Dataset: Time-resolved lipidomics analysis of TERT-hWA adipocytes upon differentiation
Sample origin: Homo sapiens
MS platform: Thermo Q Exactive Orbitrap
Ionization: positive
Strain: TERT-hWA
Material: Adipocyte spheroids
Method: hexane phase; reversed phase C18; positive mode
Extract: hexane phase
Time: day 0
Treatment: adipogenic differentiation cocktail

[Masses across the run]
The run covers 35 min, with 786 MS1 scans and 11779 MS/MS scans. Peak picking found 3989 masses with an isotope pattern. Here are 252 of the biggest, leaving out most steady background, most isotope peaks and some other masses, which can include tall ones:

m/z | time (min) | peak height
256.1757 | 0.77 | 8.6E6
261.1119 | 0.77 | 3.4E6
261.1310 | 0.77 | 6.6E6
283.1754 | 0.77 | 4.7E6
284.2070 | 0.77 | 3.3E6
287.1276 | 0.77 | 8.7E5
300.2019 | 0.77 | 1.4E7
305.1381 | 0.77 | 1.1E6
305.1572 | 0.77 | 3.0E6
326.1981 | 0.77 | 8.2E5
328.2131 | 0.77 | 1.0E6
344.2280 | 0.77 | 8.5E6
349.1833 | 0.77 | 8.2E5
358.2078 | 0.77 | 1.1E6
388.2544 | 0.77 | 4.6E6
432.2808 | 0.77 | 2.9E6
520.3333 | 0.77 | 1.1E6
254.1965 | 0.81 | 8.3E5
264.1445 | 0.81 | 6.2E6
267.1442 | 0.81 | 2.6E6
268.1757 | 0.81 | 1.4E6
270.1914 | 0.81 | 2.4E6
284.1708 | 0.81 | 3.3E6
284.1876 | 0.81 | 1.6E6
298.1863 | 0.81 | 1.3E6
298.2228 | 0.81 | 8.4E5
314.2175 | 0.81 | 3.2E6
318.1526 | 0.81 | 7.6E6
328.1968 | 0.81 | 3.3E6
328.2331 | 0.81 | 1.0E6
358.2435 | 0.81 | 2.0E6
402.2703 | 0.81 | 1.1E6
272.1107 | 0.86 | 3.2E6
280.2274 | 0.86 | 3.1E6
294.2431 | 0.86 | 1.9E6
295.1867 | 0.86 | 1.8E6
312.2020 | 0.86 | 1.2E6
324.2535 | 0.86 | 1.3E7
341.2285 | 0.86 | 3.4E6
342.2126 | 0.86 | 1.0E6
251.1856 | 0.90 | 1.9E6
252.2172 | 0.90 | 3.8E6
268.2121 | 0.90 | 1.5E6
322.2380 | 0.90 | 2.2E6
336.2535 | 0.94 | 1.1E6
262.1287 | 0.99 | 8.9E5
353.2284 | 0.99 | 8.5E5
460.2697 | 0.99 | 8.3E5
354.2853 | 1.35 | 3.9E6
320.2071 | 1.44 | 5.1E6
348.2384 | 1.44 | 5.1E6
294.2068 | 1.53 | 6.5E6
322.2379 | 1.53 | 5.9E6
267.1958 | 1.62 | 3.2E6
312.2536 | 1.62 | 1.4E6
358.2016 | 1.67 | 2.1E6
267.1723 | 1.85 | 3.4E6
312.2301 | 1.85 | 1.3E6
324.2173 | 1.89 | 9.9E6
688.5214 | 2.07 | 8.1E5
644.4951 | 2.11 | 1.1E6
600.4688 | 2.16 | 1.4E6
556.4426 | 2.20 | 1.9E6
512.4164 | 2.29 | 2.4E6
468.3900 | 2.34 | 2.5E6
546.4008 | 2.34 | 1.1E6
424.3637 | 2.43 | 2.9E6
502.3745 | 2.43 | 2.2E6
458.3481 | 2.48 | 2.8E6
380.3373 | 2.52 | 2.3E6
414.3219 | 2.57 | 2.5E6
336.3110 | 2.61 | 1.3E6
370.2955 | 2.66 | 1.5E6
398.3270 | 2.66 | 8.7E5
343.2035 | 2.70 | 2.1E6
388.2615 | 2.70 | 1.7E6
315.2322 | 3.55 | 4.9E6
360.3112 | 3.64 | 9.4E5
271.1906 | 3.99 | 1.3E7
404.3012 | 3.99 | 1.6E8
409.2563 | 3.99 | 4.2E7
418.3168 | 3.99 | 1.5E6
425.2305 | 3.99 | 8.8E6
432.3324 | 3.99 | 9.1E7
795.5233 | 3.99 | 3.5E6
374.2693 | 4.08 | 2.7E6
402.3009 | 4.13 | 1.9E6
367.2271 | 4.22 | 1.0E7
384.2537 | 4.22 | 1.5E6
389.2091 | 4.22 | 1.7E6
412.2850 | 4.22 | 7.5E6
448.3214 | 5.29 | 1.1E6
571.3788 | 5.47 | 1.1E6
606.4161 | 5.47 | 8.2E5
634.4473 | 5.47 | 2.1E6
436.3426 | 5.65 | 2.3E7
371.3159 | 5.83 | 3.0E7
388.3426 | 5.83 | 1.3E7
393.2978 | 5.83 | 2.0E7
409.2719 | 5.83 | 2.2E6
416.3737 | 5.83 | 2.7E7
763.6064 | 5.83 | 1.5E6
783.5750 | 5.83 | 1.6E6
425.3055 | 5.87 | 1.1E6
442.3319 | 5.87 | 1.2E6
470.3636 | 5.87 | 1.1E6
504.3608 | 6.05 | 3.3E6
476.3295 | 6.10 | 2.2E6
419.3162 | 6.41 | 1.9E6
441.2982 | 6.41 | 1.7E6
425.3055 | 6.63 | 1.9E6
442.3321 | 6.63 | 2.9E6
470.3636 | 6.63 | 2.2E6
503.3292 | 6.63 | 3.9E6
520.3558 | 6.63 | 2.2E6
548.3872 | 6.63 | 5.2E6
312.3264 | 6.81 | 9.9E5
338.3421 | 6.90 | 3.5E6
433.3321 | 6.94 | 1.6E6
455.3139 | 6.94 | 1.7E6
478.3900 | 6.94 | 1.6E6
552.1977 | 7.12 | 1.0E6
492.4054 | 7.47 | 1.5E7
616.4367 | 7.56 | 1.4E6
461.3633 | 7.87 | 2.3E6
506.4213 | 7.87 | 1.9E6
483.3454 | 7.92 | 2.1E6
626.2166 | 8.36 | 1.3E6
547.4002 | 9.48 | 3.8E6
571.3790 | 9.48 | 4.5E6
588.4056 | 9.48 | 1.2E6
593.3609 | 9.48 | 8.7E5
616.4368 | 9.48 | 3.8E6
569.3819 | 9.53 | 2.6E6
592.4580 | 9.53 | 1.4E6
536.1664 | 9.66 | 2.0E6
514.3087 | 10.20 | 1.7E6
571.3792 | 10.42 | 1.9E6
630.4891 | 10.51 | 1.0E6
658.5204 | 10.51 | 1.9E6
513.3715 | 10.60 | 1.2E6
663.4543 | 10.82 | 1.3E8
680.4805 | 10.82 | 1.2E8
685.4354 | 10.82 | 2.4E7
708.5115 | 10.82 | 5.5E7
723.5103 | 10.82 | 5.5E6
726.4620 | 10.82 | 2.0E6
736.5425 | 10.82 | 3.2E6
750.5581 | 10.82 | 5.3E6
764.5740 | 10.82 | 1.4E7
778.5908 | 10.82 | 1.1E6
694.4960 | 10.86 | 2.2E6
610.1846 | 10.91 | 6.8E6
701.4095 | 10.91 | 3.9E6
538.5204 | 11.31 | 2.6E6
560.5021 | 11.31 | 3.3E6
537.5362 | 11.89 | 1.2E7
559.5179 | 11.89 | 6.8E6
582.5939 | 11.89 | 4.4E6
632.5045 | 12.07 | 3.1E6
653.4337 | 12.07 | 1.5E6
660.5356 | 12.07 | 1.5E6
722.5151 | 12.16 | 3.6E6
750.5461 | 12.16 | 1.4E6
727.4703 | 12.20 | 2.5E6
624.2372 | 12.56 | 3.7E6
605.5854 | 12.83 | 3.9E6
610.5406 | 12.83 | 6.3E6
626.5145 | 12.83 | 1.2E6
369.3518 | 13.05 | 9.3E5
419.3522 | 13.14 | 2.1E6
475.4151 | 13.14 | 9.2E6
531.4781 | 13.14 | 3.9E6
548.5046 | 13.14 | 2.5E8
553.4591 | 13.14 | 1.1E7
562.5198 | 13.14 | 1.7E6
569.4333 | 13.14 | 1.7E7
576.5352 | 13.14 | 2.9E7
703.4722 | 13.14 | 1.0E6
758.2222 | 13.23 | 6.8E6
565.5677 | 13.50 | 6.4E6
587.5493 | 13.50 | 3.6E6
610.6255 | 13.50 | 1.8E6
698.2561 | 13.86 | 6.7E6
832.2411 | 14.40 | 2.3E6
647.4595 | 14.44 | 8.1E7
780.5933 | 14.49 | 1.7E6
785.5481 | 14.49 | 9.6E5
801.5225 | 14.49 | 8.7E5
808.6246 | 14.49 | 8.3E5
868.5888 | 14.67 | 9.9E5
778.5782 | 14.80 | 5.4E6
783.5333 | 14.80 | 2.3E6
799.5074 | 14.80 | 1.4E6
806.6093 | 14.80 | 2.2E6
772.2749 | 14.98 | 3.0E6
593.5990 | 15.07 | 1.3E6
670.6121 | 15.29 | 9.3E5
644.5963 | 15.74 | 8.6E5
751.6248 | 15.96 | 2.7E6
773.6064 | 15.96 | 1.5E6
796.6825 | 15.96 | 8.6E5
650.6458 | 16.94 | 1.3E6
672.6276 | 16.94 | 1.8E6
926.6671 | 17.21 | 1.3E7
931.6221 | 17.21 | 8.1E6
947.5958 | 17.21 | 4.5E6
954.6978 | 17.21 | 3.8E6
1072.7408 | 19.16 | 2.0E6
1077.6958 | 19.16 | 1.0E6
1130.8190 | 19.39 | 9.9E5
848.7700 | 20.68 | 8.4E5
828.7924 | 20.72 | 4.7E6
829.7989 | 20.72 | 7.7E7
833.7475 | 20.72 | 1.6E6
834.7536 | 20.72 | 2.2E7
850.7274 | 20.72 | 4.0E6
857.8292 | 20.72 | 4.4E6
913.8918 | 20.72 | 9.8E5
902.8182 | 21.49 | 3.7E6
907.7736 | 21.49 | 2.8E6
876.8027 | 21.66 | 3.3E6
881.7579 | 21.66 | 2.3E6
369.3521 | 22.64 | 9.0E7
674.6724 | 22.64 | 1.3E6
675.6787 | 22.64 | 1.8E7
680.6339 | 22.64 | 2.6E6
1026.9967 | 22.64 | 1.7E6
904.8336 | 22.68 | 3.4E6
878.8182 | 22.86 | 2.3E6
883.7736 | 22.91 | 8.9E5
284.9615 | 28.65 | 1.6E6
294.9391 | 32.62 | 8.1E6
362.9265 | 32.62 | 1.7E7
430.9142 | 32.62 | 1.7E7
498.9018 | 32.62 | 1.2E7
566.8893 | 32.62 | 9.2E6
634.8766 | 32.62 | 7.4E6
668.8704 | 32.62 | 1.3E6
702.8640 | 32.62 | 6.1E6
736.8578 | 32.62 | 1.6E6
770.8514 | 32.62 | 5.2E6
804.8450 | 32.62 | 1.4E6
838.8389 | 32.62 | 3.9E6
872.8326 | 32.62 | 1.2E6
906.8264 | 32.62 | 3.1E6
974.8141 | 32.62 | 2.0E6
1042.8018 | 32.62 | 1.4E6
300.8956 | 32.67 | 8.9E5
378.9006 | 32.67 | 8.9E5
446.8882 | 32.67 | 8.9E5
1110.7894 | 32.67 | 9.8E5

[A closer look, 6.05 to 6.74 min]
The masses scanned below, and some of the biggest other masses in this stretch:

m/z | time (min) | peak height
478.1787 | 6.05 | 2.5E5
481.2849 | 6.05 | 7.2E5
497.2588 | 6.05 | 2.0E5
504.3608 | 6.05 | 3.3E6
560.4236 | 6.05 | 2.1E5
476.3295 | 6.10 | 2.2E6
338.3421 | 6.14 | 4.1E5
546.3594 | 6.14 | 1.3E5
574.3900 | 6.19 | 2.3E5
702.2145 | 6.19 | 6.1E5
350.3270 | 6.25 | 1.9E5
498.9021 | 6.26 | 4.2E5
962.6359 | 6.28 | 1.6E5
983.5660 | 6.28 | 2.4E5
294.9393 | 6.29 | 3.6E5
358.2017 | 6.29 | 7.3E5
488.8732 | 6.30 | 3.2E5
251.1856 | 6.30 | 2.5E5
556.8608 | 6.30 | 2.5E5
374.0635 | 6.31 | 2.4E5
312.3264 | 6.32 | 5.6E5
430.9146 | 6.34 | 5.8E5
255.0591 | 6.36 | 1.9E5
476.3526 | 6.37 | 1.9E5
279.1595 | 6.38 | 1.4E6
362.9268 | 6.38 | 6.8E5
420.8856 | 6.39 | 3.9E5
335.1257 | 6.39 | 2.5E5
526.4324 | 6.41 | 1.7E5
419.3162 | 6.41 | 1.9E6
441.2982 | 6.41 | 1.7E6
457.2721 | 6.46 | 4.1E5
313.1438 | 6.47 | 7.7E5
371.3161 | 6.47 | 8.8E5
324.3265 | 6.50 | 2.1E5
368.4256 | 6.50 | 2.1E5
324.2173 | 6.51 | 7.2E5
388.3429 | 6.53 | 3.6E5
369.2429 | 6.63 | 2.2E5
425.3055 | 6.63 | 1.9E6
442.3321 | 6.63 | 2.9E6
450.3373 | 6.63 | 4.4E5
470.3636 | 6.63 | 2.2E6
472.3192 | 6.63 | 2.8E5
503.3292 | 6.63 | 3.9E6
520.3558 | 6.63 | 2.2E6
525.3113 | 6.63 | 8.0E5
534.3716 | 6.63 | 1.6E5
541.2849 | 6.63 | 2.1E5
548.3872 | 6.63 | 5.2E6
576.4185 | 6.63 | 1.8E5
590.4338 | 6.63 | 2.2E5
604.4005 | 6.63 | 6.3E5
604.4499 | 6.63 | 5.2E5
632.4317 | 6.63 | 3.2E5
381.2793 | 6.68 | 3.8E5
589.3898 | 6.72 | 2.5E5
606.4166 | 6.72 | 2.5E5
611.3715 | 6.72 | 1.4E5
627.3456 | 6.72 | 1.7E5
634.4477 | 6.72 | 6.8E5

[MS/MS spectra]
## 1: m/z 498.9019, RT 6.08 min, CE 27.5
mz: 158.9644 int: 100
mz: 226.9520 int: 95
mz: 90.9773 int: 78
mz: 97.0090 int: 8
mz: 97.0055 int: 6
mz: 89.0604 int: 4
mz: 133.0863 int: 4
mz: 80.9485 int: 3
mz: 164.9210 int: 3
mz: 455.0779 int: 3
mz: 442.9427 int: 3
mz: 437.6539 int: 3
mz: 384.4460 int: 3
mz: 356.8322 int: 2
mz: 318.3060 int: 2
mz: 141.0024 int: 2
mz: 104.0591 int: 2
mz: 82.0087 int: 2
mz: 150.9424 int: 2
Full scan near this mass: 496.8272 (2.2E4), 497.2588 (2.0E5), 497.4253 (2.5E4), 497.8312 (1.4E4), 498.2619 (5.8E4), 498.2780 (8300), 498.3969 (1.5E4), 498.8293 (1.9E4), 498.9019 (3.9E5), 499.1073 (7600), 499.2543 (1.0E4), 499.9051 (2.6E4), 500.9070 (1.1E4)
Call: Reads as salt cluster ion.

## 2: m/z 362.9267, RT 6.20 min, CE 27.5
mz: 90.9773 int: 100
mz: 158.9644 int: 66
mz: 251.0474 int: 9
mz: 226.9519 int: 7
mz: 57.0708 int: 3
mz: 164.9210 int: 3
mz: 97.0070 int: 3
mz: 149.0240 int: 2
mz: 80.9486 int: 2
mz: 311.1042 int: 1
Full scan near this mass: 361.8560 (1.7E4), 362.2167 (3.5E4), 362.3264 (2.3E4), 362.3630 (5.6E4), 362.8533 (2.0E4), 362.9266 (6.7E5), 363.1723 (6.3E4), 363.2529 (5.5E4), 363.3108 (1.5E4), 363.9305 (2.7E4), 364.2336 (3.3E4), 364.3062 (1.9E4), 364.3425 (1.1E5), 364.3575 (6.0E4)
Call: Reads as salt cluster ion.

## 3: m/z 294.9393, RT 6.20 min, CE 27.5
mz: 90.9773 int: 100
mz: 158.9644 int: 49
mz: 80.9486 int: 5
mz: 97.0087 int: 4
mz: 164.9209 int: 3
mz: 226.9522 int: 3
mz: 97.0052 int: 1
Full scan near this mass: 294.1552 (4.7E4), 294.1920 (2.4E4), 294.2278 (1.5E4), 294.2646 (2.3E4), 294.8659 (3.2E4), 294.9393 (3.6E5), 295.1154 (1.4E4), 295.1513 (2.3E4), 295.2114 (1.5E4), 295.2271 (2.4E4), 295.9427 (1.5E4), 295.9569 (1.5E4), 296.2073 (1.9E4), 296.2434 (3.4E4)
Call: Reads as salt cluster ion.

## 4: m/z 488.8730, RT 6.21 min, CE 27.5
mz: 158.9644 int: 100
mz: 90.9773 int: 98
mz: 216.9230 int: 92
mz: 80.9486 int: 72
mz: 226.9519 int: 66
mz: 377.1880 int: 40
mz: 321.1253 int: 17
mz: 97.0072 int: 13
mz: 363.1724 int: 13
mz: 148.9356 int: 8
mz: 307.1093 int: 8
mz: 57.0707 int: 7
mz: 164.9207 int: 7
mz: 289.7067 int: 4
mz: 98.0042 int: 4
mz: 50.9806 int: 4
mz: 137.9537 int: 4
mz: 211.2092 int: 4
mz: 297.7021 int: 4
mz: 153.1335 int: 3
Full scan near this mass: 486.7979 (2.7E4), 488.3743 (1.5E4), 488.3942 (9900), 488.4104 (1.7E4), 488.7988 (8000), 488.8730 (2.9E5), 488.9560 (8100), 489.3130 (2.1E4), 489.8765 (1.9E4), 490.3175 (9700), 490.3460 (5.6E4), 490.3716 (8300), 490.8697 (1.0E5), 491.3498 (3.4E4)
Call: Reads as inorganic or metal-containing ion.

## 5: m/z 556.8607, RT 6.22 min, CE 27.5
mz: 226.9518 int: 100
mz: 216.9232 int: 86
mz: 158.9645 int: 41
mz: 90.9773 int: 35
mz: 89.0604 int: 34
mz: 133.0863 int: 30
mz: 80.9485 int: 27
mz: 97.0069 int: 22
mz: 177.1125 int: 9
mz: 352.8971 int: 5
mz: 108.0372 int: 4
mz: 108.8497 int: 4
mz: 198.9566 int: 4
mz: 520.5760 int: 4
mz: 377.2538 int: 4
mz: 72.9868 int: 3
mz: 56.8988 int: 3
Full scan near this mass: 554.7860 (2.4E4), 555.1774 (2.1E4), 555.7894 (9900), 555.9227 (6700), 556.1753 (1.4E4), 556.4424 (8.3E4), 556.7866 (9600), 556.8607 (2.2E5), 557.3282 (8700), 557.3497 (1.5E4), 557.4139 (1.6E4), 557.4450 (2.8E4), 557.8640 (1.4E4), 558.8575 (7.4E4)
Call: Reads as inorganic or metal-containing ion.

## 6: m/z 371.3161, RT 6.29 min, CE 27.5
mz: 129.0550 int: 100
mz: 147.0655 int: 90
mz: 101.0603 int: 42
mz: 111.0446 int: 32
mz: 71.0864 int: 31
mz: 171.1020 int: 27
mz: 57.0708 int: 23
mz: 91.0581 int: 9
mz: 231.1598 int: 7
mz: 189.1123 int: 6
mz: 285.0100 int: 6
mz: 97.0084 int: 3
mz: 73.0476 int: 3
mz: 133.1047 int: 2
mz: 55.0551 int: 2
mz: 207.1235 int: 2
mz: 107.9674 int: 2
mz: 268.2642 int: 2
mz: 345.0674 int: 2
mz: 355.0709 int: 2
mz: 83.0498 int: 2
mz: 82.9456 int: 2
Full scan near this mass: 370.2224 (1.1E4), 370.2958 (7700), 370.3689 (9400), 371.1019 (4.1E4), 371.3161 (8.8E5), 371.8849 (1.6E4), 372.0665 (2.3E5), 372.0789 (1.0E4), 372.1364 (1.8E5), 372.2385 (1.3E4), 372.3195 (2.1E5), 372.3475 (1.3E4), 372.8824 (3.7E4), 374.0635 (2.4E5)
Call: Level 3: C22H42O4 | [M+H]+ | Di(2-ethylhexyl) adipate or isomer | CCCCC(CC)COC(=O)CCCCC(=O)OCC(CC)CCCC.
Peak formulas, by exact mass: 147.0655 C6H11O4+; 129.0550 C6H9O3+; 111.0446 C6H7O2+; 101.0603 C5H9O2+; 71.0864 C5H11+; 57.0708 C4H9+; 55.0551 C4H7+

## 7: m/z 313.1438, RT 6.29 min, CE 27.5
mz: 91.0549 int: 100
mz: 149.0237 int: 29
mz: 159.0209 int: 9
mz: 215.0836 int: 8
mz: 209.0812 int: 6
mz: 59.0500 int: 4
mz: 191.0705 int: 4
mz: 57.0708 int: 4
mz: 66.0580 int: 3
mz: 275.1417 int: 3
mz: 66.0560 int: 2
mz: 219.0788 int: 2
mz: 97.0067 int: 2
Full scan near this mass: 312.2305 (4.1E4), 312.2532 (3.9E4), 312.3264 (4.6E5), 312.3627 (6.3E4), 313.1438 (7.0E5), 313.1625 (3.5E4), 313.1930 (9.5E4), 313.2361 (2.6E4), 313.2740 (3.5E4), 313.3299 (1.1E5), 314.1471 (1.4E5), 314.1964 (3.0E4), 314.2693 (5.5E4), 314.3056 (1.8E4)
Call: Likely Benzyl butyl phthalate, CCCCOC(=O)c1ccccc1C(=O)OCc1ccccc1 or a close isomer (C19H20O4, [M+H]+).
Peak formulas, by exact mass: 209.0812 C11H13O4+; 191.0705 C11H11O3+; 149.0237 C8H5O3+; 91.0549 C7H7+; 59.0500 C3H7O+

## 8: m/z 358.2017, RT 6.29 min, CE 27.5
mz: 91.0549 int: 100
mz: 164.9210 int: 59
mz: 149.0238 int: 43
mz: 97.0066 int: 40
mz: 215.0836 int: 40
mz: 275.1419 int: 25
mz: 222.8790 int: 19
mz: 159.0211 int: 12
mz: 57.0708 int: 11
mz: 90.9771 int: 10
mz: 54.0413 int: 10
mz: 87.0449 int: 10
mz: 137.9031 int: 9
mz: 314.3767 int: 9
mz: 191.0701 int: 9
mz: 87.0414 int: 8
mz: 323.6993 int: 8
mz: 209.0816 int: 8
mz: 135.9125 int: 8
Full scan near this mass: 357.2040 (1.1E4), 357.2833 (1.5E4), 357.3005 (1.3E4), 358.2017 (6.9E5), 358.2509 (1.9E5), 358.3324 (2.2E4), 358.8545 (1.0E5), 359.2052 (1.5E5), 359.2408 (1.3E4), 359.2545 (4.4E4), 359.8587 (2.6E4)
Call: Best ion formula, uncertain: C21H28NO4+. This spectrum alone may not be enough to confirm it. Much of the strong signal is not assigned to this ion.

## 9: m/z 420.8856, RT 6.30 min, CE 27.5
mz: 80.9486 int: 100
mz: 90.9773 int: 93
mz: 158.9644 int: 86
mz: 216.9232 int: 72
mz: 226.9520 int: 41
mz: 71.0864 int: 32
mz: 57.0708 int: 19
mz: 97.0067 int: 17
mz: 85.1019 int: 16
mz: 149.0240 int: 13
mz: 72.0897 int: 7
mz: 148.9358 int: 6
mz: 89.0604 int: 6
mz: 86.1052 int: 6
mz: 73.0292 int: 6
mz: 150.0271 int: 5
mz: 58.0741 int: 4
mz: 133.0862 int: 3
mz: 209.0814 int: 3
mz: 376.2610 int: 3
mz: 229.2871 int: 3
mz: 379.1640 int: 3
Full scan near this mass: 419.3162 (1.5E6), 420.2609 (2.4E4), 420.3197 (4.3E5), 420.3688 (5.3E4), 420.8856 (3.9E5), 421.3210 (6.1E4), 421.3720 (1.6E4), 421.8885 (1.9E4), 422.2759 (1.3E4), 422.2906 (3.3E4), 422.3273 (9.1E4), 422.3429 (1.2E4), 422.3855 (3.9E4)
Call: Reads as inorganic or metal-containing ion.

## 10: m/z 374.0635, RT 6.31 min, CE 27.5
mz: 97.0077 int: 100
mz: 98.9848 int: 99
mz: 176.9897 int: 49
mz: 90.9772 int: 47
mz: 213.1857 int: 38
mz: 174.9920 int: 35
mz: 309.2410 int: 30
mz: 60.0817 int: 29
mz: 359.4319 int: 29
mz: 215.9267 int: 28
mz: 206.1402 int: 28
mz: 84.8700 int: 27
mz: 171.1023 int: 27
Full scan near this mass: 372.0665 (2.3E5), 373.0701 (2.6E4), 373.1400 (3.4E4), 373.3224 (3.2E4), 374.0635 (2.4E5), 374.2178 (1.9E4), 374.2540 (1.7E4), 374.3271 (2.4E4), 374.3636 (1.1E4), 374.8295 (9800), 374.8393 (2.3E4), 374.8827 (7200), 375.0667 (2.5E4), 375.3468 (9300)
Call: Reads as inorganic or metal-containing ion. This scan alone may not settle the call.

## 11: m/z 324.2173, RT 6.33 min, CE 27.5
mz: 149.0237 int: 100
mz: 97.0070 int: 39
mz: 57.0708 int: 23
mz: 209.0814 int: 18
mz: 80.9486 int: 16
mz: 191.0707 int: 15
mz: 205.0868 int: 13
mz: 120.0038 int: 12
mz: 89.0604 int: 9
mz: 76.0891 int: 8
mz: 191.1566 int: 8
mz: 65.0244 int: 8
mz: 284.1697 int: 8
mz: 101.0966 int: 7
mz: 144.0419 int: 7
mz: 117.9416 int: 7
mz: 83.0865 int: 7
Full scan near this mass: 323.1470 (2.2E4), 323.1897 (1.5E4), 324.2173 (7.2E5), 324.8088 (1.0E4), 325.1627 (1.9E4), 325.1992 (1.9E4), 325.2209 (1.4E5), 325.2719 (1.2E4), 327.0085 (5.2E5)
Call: Ion C18H30NO4+, likely [M+NH4]+ of C18H26O4; structure open. Class: Benzene and substituted derivatives.
Peak formulas, by exact mass: 209.0814 C11H13O4+; 149.0237 C8H5O3+; 101.0966 C6H13O+; 83.0865 C6H11+; 65.0244 CH5O3+; 57.0708 C4H9+

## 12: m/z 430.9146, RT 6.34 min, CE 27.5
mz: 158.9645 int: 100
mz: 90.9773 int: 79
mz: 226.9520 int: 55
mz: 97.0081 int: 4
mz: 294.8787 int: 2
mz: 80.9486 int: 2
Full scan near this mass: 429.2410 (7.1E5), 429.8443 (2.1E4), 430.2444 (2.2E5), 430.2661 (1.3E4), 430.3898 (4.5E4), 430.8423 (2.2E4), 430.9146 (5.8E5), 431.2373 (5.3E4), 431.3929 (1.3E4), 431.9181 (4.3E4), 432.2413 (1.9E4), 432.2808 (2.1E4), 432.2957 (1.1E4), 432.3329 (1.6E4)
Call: Reads as salt cluster ion.

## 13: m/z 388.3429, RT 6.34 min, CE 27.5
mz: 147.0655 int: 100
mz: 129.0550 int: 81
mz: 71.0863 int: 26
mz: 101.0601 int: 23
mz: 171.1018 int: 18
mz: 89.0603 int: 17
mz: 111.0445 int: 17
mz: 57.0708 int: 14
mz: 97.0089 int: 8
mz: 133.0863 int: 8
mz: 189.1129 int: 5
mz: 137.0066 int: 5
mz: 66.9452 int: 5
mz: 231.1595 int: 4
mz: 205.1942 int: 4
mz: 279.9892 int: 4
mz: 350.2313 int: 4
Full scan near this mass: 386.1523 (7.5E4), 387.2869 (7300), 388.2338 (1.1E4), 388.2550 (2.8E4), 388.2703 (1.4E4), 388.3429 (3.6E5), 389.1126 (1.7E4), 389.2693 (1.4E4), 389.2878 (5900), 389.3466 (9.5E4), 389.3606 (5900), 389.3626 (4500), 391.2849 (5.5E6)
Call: C22H42O4, seen as [M+NH4]+; assigned to Di(2-ethylhexyl) adipate, CCCCC(CC)COC(=O)CCCCC(=O)OCC(CC)CCCC.
Structure candidates for C22H42O4 [M+NH4]+, most likely first: Di(2-ethylhexyl) adipate, CCCCC(CC)COC(=O)CCCCC(=O)OCC(CC)CCCC (92%); none of these (8%)
Peak formulas, by exact mass: 231.1595 C12H23O4+; 189.1129 C9H17O4+; 171.1018 C9H15O3+; 147.0655 C6H11O4+; 129.0550 C6H9O3+; 111.0445 C6H7O2+; 101.0601 C5H9O2+; 71.0863 C5H11+; 57.0708 C4H9+ from *CCCC

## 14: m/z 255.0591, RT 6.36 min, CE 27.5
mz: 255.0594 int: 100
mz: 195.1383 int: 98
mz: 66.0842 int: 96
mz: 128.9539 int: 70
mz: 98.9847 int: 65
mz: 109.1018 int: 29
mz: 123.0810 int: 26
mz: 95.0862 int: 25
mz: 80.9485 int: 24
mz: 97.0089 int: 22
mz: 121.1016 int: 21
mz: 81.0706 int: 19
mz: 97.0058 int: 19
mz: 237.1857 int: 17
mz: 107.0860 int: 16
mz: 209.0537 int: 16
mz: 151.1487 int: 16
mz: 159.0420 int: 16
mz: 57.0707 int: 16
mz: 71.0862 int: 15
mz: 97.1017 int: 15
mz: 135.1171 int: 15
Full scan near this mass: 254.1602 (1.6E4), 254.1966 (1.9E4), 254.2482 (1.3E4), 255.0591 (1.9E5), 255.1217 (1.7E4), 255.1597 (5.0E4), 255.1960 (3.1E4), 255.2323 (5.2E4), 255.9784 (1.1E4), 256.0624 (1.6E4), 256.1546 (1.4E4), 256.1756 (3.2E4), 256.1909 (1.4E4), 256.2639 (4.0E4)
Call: Precursor loses CH2O2 to 209.0537.

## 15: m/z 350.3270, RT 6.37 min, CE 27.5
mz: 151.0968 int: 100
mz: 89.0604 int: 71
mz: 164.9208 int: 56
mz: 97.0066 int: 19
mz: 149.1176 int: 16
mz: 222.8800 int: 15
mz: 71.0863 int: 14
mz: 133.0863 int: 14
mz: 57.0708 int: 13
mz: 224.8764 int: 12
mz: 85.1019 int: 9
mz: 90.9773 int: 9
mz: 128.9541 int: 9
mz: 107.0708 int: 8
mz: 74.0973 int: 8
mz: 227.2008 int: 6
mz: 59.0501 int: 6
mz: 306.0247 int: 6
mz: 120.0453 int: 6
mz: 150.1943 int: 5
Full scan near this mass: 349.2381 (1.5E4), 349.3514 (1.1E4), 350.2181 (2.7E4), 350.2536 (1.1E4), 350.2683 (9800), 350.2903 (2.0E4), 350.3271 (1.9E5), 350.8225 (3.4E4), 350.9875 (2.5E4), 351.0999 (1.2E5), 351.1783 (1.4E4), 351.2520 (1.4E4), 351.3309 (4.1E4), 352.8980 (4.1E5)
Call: Ion C19H44NO4+, likely [M+NH4]+ of C19H40O4; structure open.
Structure candidates for C19H40O4 [M+NH4]+, most likely first: 2-[2-(2-tridecoxyethoxy)ethoxy]ethanol, CCCCCCCCCCCCCOCCOCCOCCO (49%); 2-[2-(2-tridecan-2-yloxyethoxy)ethoxy]ethanol, CCCCCCCCCCCC(C)OCCOCCOCCO (5%); none of these (46%)
Peak formulas, by exact mass: 151.0968 C6H15O4+; 149.1176 C7H17O3+; 107.0708 C4H11O3+; 85.1019 C6H13+; 71.0863 C5H11+; 59.0501 C3H7O+; 57.0708 C4H9+

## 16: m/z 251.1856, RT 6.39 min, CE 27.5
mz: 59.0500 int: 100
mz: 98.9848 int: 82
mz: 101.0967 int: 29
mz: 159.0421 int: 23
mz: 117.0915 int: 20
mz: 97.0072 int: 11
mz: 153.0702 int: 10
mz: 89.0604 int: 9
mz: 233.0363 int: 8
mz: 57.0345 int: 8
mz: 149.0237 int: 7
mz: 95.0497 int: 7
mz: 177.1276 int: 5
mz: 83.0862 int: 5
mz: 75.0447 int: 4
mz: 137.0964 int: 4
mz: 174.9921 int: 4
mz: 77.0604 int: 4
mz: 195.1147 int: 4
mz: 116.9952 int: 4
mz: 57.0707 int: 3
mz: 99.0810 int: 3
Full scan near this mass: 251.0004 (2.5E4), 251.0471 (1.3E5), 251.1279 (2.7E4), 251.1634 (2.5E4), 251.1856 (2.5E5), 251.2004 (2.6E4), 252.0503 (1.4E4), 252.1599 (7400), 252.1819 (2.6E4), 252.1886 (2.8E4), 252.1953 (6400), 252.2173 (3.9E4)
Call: Ion C12H27O5+, likely [M+H]+ of C12H26O5; structure open.
Structure candidates for C12H26O5 [M+H]+, most likely first: Tetrapropylene glycol, CC(O)COC(C)COC(C)COC(C)CO (31%); 1-[2-[2-(2-hydroxypropoxy)propoxy]propoxy]propan-2-ol, CC(O)COCC(C)OCC(C)OCC(C)O (6%); 3-[3-[3-(3-hydroxypropoxy)propoxy]propoxy]propan-1-ol, OCCCOCCCOCCCOCCCO (5%); CC(O)COC(C)COCC(C)OCC(C)O (3%); none of these (55%)
Peak formulas, by exact mass: 137.0964 C9H13O+; 117.0915 C6H13O2+; 101.0967 C6H13O+; 95.0497 C6H7O+; 89.0604 C4H9O2+; 83.0862 C6H11+; 77.0604 C3H9O2+; 75.0447 C3H7O2+; 59.0500 C3H7O+; 57.0345 C3H5O+

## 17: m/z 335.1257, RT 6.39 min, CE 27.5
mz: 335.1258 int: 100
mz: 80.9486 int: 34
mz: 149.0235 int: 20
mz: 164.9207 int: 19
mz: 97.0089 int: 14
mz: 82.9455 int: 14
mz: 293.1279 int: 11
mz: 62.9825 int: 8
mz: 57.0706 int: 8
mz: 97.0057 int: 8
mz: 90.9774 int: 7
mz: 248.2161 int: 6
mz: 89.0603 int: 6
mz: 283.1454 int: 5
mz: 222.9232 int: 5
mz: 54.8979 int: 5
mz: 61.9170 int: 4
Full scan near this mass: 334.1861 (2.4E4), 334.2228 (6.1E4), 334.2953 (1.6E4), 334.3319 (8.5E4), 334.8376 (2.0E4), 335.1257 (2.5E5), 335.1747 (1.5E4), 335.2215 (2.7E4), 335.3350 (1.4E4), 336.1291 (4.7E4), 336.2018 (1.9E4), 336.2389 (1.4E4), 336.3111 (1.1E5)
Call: The ion is C19H20NaO4+. This ion alone may not settle the call.

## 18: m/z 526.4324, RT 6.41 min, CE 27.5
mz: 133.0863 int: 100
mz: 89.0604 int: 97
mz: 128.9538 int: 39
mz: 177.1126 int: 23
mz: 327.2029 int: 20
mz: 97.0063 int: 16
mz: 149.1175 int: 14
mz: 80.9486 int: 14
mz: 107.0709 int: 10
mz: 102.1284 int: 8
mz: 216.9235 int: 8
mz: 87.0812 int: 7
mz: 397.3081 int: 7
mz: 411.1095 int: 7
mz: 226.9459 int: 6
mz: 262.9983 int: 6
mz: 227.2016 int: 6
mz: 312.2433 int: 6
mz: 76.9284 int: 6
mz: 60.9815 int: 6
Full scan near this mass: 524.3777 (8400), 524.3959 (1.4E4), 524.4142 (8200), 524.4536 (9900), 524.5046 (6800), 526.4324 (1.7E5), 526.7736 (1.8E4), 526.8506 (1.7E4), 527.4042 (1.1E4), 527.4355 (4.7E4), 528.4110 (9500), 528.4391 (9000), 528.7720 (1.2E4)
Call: Ion C27H60NO8+, likely [M+NH4]+ of C27H56O8; structure open.
Structure candidates for C27H56O8 [M+NH4]+, most likely first: CCCCCCCCCCCCCOCCOCCOCCOCCOCCOCCOCCO (27%); CC(C)CCCCCCCCCCOCCOCCOCCOCCOCCOCCOCCO (7%); CCCCCCCCCCCC(C)OCCOCCOCCOCCOCCOCCOCCO (in silico) (4%); none of these (62%)
Peak formulas, by exact mass: 327.2029 C14H31O8+; 227.2016 C14H27O2+; 149.1175 C7H17O3+; 107.0709 C4H11O3+; 87.0812 C5H11O+

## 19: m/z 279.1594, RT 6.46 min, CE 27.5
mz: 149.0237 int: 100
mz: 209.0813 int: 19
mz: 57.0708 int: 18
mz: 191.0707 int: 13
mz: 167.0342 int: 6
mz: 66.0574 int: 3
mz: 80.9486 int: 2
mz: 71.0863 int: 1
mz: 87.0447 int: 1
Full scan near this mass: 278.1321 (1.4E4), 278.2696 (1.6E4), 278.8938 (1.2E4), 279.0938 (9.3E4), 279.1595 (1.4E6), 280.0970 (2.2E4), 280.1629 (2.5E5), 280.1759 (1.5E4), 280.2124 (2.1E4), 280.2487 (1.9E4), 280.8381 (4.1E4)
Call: Ion C16H23O4+, likely [M+H]+ of C16H22O4; structure open.
Structure candidates for C16H22O4 [M+H]+, most likely first: 2-O-pentan-2-yl 1-O-propyl benzene-1,2-dicarboxylate, CCCOC(=O)c1ccccc1C(=O)OC(C)CCC (6%); Dibutyl phthalate, CCCCOC(=O)c1ccccc1C(=O)OCCCC (4%); Diisobutyl phthalate, CC(C)COC(=O)c1ccccc1C(=O)OCC(C)C (3%); none of these (87%)
Peak formulas, by exact mass: 209.0813 C11H13O4+; 191.0707 C11H11O3+; 167.0342 C8H7O4+; 149.0237 C8H5O3+; 57.0708 C4H9+

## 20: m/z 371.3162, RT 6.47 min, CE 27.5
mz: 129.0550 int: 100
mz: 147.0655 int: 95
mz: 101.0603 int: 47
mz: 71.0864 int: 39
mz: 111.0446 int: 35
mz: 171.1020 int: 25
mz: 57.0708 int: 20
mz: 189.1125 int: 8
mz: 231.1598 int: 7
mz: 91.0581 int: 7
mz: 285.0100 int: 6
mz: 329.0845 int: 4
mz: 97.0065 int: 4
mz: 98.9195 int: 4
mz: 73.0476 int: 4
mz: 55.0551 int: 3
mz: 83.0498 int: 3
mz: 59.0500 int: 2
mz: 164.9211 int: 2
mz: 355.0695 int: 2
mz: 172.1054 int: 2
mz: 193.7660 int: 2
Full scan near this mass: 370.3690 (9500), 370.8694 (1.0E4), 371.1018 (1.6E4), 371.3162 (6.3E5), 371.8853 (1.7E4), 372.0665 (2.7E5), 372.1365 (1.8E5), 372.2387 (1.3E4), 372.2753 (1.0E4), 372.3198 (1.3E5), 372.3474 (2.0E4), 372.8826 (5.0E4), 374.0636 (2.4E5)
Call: [M+H]+ of C22H42O4. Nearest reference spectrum Di(2-ethylhexyl) adipate, O(CC(CC)CCCC)C(=O)CCCCC(=O)OCC(CC)CCCC; the fit is partial, so an isomer is as likely.
Peak formulas, by exact mass: 147.0655 C6H11O4+; 129.0550 C6H9O3+; 111.0446 C6H7O2+; 101.0603 C5H9O2+; 71.0864 C5H11+; 57.0708 C4H9+; 55.0551 C4H7+

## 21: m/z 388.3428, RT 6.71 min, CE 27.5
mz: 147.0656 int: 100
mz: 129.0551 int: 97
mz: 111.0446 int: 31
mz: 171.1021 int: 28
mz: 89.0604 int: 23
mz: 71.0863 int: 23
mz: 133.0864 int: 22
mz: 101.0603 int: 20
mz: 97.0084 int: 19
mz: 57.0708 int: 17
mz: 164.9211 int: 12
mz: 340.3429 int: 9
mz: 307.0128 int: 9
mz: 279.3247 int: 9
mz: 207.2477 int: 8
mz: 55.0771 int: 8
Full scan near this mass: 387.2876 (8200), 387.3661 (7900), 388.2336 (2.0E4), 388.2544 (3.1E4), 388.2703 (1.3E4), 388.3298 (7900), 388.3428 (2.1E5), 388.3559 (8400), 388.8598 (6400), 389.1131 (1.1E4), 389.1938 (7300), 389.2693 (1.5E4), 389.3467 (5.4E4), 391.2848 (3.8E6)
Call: C22H42O4, seen as [M+NH4]+; assigned to Di(2-ethylhexyl) adipate, CCCCC(CC)COC(=O)CCCCC(=O)OCC(CC)CCCC.
Structure candidates for C22H42O4 [M+NH4]+, most likely first: Di(2-ethylhexyl) adipate, CCCCC(CC)COC(=O)CCCCC(=O)OCC(CC)CCCC (90%); none of these (10%)
Peak formulas, by exact mass: 171.1021 C9H15O3+; 147.0656 C6H11O4+; 129.0551 C6H9O3+; 111.0446 C6H7O2+; 101.0603 C5H9O2+; 71.0863 C5H11+; 57.0708 C4H9+ from *CCCC

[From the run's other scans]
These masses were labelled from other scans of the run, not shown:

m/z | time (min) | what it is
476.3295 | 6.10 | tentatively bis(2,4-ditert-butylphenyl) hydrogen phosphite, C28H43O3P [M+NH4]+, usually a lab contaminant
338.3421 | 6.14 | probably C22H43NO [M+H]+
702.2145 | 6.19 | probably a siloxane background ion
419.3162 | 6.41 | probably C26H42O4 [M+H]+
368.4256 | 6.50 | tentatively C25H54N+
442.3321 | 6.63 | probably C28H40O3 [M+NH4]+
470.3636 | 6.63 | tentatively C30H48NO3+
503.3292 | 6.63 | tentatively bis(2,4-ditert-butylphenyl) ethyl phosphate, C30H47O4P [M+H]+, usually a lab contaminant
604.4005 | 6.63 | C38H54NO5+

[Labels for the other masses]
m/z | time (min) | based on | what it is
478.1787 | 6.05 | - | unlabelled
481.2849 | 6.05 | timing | probably [M+Na]+ of the molecule that gives 476.3295 (C28H43O3P), usually a lab contaminant
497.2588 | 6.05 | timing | probably [M+K]+ of the molecule that gives 476.3295 (C28H43O3P), usually a lab contaminant
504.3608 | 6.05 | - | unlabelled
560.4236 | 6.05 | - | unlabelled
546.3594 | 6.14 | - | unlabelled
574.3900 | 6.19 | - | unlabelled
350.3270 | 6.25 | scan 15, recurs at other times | probably C19H40O4 [M+NH4]+ (perhaps background, or a peak's tail)
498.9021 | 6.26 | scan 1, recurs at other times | probably a salt cluster ion (perhaps background, or a peak's tail)
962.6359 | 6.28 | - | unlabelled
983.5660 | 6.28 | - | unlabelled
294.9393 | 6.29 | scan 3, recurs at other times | probably a salt cluster ion (perhaps background, or a peak's tail)
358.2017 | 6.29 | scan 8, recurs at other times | tentatively C21H28NO4+ (the spectrum may be mixed) (perhaps background, or a peak's tail)
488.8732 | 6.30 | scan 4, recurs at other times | probably an inorganic or metal-containing ion (perhaps background, or a peak's tail)
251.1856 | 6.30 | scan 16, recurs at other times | probably C12H26O5 [M+H]+ (perhaps background, or a peak's tail)
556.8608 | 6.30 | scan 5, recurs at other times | probably an inorganic or metal-containing ion (perhaps background, or a peak's tail)
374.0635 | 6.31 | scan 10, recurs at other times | probably an inorganic or metal-containing ion (perhaps background, or a peak's tail)
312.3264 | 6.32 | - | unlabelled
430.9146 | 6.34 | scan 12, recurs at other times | probably a salt cluster ion (perhaps background, or a peak's tail)
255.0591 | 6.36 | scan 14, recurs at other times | unlabelled (perhaps background, or a peak's tail)
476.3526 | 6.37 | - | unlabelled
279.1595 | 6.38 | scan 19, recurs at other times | probably C16H22O4 [M+H]+ (perhaps background, or a peak's tail)
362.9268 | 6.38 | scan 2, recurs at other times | probably a salt cluster ion (perhaps background, or a peak's tail)
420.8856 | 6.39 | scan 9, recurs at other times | probably an inorganic or metal-containing ion (perhaps background, or a peak's tail)
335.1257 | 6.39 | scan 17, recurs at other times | probably C19H20NaO4+ (perhaps background, or a peak's tail)
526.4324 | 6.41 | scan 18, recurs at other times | probably C27H56O8 [M+NH4]+ (perhaps background, or a peak's tail)
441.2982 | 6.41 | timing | probably [M+Na]+ of the molecule that gives 419.3162 (C26H42O4)
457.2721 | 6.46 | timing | probably [M+K]+ of the molecule that gives 419.3162 (C26H42O4)
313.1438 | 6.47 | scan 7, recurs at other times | likely Benzyl butyl phthalate or an isomer, C19H20O4 [M+H]+, usually a lab contaminant (perhaps background, or a peak's tail)
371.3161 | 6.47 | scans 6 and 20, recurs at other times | tentatively Di(2-ethylhexyl) adipate or an isomer, C22H42O4 [M+H]+, usually a lab contaminant (perhaps background, or a peak's tail)
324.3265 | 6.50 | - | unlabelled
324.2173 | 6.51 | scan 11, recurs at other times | probably C18H26O4 [M+NH4]+ (perhaps background, or a peak's tail)
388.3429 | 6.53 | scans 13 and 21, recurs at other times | Di(2-ethylhexyl) adipate, C22H42O4 [M+NH4]+, usually a lab contaminant (perhaps background, or a peak's tail)
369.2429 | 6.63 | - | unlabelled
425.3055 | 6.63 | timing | probably [M+H]+ of the molecule that gives 442.3321 (C28H40O3)
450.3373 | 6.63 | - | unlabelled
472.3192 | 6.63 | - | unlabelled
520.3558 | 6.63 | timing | probably [M+NH4]+ of the molecule that gives 503.3292 (tentatively bis(2,4-ditert-butylphenyl) ethyl phosphate), usually a lab contaminant
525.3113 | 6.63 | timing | probably [M+Na]+ of the molecule that gives 503.3292 (tentatively bis(2,4-ditert-butylphenyl) ethyl phosphate), usually a lab contaminant
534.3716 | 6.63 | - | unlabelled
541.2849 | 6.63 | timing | probably [M+K]+ of the molecule that gives 503.3292 (tentatively bis(2,4-ditert-butylphenyl) ethyl phosphate), usually a lab contaminant
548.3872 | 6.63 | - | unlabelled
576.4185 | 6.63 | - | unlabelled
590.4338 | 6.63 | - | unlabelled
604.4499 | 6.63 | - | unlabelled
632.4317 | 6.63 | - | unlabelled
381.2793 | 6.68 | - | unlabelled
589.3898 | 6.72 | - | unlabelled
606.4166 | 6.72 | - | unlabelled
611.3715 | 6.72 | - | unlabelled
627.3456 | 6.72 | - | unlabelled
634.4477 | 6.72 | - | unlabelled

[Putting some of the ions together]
- At 6.10 min, 3 masses probably come from one molecule, tentatively bis(2,4-ditert-butylphenyl) hydrogen phosphite (C28H43O3P), usually a lab contaminant: 476.3295 [M+NH4]+, 481.2849 [M+Na]+ and 497.2588 [M+K]+.
- At 6.41 min, 3 masses probably come from one molecule, C26H42O4: 419.3162 [M+H]+, 441.2982 [M+Na]+ and 457.2721 [M+K]+.
- At 6.63 min, 4 masses probably come from one molecule, tentatively bis(2,4-ditert-butylphenyl) ethyl phosphate (C30H47O4P), usually a lab contaminant: 503.3292 [M+H]+, 525.3113 [M+Na]+, 520.3558 [M+NH4]+ and 541.2849 [M+K]+.
- At 6.63 min, 2 masses probably come from one molecule, C28H40O3: 442.3321 [M+NH4]+ and 425.3055 [M+H]+.